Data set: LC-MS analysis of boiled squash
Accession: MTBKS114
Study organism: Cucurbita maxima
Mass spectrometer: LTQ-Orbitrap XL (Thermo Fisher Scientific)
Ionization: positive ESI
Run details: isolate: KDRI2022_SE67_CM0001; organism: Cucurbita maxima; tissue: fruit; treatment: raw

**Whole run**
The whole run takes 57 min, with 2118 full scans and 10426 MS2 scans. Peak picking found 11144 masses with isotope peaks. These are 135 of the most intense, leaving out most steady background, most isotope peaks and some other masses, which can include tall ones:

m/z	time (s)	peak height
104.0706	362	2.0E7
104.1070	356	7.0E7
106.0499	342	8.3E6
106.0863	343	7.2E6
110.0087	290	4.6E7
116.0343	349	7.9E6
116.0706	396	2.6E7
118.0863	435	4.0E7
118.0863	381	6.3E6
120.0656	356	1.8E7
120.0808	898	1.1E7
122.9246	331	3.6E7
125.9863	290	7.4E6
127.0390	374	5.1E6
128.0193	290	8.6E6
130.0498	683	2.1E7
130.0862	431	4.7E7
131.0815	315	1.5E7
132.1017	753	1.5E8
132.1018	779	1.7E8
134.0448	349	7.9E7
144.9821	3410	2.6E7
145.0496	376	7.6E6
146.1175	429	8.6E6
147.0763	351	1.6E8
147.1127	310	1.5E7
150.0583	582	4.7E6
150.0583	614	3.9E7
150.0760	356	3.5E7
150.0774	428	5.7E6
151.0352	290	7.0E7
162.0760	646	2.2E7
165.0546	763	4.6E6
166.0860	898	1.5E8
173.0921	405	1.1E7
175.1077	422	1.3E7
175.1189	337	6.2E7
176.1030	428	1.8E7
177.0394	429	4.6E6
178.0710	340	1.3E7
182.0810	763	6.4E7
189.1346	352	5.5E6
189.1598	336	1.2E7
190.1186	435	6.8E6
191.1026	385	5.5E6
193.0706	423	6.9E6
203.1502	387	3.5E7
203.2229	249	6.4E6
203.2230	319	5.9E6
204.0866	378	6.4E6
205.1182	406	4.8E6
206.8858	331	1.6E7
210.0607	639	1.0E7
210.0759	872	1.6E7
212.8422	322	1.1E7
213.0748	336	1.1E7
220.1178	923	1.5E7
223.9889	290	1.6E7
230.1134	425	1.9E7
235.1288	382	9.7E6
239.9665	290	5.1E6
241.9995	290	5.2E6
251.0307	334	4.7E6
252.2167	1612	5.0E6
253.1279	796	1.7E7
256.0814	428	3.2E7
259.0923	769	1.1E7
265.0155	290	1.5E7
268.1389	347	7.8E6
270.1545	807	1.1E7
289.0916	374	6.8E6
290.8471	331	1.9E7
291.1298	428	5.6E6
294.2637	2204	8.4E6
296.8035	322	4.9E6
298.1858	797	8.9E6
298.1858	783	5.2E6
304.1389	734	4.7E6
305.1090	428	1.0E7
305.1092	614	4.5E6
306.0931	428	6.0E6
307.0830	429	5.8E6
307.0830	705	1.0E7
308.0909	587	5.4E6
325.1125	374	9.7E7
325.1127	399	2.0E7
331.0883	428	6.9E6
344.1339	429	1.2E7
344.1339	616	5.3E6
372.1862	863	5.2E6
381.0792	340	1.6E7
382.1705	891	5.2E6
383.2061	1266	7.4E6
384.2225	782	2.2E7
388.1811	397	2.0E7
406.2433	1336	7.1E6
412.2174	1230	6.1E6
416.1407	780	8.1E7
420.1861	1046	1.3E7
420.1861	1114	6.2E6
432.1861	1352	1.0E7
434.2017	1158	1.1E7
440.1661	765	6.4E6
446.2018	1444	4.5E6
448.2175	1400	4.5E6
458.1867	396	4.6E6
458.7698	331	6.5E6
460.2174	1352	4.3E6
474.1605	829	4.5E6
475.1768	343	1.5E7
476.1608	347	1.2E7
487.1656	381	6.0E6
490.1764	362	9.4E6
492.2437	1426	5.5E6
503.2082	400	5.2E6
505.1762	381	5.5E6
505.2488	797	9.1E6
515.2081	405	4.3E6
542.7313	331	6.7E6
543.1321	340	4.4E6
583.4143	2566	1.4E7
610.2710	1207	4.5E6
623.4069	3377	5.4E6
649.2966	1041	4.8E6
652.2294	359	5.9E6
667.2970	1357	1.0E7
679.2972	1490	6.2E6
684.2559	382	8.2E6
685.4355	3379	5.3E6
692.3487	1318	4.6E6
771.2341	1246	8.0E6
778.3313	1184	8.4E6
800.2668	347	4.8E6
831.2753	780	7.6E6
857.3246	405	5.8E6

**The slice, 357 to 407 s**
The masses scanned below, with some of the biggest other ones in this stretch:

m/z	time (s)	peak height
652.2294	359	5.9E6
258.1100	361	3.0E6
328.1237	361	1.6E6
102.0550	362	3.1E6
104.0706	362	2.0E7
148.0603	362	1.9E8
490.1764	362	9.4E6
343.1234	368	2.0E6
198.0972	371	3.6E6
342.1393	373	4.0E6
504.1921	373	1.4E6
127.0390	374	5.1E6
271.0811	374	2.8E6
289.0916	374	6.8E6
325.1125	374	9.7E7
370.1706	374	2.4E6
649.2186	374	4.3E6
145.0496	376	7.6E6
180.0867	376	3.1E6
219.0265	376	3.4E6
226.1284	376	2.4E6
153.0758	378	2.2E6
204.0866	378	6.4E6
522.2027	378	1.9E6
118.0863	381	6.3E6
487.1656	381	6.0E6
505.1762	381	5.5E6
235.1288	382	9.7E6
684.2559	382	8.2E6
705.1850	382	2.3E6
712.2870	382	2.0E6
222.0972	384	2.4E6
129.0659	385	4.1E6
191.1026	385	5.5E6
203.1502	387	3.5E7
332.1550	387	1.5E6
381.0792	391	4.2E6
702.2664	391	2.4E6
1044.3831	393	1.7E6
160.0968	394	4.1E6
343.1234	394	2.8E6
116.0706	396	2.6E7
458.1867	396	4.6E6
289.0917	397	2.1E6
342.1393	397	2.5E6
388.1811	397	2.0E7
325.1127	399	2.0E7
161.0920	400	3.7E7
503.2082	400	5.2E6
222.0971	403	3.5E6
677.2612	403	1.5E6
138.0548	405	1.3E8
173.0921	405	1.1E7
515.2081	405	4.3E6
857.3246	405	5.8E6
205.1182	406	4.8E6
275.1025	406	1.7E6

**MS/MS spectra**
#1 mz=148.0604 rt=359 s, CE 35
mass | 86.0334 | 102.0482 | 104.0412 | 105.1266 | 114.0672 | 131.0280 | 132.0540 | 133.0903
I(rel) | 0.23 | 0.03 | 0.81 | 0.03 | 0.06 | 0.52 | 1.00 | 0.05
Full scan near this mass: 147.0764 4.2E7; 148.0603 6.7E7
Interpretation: Tentative composition C5H10NO4+. Another ion of the same compound would help confirm this. Some main peaks are unassigned, so the spectrum may be mixed.

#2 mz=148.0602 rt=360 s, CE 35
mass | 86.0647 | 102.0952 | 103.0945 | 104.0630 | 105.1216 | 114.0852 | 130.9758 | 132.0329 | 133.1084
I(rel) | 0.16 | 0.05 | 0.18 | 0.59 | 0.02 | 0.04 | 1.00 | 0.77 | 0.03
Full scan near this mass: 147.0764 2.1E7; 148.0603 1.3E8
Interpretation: Tentative composition C5H10NO4+. Another ion of the same compound would help confirm this. Some main peaks are unassigned, so the spectrum may be mixed.

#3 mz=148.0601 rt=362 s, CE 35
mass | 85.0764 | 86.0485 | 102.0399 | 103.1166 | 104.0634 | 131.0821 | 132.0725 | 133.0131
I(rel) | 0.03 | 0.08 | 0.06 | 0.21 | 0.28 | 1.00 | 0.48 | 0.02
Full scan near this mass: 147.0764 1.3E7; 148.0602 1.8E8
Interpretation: Ion formula C5H10NO4+; adduct and structure open. Another ion of the same compound would help confirm this. Some main peaks are unassigned, so the spectrum may be mixed.

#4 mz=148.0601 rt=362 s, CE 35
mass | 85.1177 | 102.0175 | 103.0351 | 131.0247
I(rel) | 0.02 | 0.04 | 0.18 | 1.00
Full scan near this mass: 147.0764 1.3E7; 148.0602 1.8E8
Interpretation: Tentative composition C5H10NO4+. Another ion of the same compound would help confirm this. Some main peaks are unassigned, so the spectrum may be mixed.

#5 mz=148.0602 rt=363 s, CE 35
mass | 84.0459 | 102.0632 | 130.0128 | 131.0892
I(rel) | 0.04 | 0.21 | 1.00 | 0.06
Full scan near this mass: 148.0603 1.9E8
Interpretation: Ion formula C5H10NO4+; adduct and structure open. Another ion of the same compound would help confirm this. Some main peaks are unassigned, so the spectrum may be mixed.

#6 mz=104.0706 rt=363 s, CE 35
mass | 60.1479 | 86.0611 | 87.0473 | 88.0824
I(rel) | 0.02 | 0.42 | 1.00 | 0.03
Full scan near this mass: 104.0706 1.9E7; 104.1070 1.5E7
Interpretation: Ion formula C4H10NO2+; adduct and structure open.

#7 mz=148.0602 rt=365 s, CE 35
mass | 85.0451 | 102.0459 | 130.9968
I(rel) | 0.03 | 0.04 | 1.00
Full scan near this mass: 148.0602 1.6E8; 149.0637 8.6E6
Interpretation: Ion formula C5H10NO4+; adduct and structure open. A better scan would help confirm this. Some main peaks are unassigned, so the spectrum may be mixed.

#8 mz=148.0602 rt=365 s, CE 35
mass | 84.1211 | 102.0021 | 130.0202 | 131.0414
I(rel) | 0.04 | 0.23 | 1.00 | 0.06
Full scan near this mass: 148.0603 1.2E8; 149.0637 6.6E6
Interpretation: Ion formula C5H10NO4+; adduct and structure open. A better scan would help confirm this. Some main peaks are unassigned, so the spectrum may be mixed.

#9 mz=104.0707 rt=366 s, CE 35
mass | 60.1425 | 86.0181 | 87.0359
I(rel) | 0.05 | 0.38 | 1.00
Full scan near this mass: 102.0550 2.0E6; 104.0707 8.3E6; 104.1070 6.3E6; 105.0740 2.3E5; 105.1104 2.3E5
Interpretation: Tentative composition C4H10NO2+. A better scan would help confirm this. Some main peaks are unassigned, so the spectrum may be mixed.

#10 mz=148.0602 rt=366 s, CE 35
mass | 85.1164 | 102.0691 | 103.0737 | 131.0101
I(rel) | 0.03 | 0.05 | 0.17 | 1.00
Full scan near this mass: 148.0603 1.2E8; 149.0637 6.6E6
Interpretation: Ion formula C5H10NO4+; adduct and structure open. A better scan would help confirm this. Some main peaks are unassigned, so the spectrum may be mixed.

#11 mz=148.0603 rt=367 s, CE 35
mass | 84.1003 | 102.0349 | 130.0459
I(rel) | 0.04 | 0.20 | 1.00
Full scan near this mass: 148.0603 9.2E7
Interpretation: Tentative composition C5H10NO4+.

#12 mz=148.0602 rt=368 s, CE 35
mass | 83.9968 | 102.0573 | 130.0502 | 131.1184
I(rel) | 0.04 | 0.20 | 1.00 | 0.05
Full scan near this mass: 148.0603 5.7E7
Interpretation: Likely formula C5H9NO4 ([M+H]+, ion C5H10NO4+). (p = 0.73).
Candidates for C5H9NO4 [M+H]+, with the chance of each: glutamic acid, NC(CCC(=O)O)C(=O)O: 32%; 3-(Carboxymethylamino)propanoic acid, O=C(O)CCNCC(=O)O: 3%; something else: 65%
Peak assignments: 130.0502 = C5H8NO3+ (loss of H2O)

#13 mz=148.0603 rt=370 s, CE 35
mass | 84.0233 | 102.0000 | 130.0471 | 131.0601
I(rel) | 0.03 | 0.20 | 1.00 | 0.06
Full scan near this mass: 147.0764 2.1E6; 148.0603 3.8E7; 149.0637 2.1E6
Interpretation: Tentative composition C5H10NO4+.

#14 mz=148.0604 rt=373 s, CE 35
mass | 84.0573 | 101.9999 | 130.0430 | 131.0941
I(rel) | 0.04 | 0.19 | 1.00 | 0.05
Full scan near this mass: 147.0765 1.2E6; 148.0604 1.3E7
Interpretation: Tentative composition C5H10NO4+. A better scan would help confirm this. Some main peaks are unassigned, so the spectrum may be mixed.

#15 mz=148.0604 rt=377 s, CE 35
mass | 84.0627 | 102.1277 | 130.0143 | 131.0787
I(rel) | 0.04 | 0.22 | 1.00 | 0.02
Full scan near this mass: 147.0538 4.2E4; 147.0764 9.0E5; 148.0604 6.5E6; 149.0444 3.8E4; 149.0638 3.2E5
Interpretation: Tentative composition C5H10NO4+. A better scan would help confirm this. Some main peaks are unassigned, so the spectrum may be mixed.

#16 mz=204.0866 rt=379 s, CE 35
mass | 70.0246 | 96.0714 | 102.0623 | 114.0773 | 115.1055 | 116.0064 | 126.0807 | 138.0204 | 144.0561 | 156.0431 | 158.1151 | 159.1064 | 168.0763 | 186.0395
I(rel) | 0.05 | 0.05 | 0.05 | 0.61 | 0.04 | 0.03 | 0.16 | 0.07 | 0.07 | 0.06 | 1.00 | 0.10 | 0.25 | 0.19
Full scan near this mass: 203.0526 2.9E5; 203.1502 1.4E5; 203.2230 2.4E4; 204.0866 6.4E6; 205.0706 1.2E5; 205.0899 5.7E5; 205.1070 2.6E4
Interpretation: Tentative composition C8H14NO5+. A better scan would help confirm this. Some main peaks are unassigned, so the spectrum may be mixed.

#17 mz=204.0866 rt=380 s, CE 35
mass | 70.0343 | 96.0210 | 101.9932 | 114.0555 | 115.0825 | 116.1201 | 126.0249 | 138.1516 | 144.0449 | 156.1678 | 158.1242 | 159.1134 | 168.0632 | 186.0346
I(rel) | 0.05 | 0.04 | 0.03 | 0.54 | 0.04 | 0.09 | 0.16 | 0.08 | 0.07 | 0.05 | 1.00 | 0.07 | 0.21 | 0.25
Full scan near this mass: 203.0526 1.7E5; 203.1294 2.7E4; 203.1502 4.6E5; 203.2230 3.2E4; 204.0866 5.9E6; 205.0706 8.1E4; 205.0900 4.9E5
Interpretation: Tentative composition C8H14NO5+. A better scan would help confirm this. Some main peaks are unassigned, so the spectrum may be mixed.

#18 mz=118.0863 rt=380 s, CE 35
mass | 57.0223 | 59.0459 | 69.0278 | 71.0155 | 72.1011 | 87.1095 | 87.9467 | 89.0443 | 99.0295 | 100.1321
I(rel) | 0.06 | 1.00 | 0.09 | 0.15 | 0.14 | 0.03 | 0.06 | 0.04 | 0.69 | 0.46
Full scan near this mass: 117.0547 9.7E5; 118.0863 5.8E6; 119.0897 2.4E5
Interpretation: Tentative composition C5H12NO2+. Some main peaks are unassigned, so the spectrum may be mixed.

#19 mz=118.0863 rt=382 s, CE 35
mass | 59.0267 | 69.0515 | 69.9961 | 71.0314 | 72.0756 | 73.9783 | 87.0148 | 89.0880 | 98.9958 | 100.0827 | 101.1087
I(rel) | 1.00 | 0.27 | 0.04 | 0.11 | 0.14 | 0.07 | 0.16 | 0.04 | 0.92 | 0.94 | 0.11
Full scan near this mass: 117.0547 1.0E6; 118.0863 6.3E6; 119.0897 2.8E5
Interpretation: Tentative composition C5H12NO2+. Some main peaks are unassigned, so the spectrum may be mixed.

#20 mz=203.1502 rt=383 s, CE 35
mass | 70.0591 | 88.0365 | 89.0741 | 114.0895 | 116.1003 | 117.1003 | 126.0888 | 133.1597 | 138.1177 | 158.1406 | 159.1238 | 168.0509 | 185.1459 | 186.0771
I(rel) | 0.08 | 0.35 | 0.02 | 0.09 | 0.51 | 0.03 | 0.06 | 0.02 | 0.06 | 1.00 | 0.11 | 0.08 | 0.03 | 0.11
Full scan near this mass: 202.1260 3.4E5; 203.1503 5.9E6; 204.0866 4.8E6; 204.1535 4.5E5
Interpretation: Tentative composition C8H19N4O2+. A better scan would help confirm this.

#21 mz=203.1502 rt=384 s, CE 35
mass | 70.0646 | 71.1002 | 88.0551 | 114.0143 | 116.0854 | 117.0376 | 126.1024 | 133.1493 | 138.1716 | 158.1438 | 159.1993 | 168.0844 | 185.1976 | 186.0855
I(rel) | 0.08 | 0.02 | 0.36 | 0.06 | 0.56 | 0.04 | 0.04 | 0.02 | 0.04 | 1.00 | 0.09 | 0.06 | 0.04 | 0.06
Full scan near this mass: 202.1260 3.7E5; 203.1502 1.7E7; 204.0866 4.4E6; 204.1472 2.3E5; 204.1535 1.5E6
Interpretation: Tentative composition C8H19N4O2+. A better scan would help confirm this. Some main peaks are unassigned, so the spectrum may be mixed.

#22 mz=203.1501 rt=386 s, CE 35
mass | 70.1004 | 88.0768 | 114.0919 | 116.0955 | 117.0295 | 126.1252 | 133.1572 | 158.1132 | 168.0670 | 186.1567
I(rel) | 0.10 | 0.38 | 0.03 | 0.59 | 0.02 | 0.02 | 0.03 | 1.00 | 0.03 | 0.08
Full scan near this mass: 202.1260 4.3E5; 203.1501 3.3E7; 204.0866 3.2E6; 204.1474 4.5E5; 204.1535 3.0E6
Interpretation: Tentative composition C8H19N4O2+. A better scan would help confirm this. Some main peaks are unassigned, so the spectrum may be mixed.

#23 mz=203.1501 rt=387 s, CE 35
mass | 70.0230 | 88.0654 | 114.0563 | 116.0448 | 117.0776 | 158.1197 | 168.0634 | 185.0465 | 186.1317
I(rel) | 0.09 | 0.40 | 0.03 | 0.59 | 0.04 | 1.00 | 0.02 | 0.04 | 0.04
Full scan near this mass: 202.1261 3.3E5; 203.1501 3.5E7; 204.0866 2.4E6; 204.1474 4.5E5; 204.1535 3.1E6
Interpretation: Tentative composition C8H19N4O2+. A better scan would help confirm this. Some main peaks are unassigned, so the spectrum may be mixed.

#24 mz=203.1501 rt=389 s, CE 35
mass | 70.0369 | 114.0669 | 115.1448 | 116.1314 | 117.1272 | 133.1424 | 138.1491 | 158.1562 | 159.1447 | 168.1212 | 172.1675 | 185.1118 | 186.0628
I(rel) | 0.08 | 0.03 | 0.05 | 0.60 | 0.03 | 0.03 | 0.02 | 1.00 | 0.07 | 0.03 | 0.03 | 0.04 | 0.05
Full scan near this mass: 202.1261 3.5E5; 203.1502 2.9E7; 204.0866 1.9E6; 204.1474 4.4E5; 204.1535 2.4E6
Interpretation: Tentative composition C8H19N4O2+. A better scan would help confirm this. Some main peaks are unassigned, so the spectrum may be mixed.

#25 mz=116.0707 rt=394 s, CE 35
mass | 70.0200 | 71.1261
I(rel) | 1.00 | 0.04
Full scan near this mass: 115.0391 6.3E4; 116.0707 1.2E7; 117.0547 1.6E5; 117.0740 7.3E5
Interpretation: Tentative composition C5H10NO2+. A better scan would help confirm this. Some main peaks are unassigned, so the spectrum may be mixed.

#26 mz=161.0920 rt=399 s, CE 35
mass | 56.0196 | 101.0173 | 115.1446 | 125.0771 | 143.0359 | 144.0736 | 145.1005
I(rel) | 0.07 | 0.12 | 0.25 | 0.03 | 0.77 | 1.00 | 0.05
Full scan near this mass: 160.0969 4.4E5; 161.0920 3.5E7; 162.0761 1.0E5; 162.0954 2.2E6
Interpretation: Tentative composition C6H13N2O3+. A better scan would help confirm this. Some main peaks are unassigned, so the spectrum may be mixed.

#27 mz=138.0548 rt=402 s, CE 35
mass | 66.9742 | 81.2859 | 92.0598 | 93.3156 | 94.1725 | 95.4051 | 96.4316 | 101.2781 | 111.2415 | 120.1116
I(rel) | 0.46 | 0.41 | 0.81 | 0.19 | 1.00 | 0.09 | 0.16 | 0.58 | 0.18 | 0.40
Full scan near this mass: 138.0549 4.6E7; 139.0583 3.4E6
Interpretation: Tentative composition C7H8NO2+. A better scan would help confirm this. Some main peaks are unassigned, so the spectrum may be mixed.

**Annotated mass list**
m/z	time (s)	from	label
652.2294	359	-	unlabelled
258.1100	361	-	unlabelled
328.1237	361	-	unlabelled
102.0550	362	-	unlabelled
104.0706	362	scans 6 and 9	probably C4H10NO2+
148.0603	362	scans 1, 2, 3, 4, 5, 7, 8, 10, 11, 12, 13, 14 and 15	probably C5H9NO4 [M+H]+
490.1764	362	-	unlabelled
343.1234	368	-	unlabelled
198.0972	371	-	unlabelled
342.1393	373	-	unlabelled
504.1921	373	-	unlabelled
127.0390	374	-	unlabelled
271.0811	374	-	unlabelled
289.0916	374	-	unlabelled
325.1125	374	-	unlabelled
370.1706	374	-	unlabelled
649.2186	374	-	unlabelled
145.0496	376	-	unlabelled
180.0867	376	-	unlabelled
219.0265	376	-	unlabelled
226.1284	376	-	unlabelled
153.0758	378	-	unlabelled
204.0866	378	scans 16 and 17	tentatively C8H14NO5+ (the spectrum may be mixed)
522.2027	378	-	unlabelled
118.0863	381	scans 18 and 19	tentatively C5H12NO2+ (the spectrum may be mixed)
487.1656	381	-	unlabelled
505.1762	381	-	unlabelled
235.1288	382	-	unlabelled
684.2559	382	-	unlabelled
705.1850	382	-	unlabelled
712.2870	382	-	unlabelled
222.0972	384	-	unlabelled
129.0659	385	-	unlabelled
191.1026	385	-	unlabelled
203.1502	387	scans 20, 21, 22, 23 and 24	tentatively C8H19N4O2+
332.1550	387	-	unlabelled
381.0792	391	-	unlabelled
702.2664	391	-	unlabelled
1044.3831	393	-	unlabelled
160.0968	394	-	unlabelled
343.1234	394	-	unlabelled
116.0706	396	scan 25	tentatively C5H10NO2+ (the spectrum may be mixed)
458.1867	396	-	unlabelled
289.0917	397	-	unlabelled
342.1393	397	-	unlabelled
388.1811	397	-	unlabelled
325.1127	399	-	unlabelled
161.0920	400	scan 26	tentatively C6H13N2O3+ (the spectrum may be mixed)
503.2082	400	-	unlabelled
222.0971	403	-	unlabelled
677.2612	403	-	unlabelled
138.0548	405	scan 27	tentatively C7H8NO2+ (the spectrum may be mixed)
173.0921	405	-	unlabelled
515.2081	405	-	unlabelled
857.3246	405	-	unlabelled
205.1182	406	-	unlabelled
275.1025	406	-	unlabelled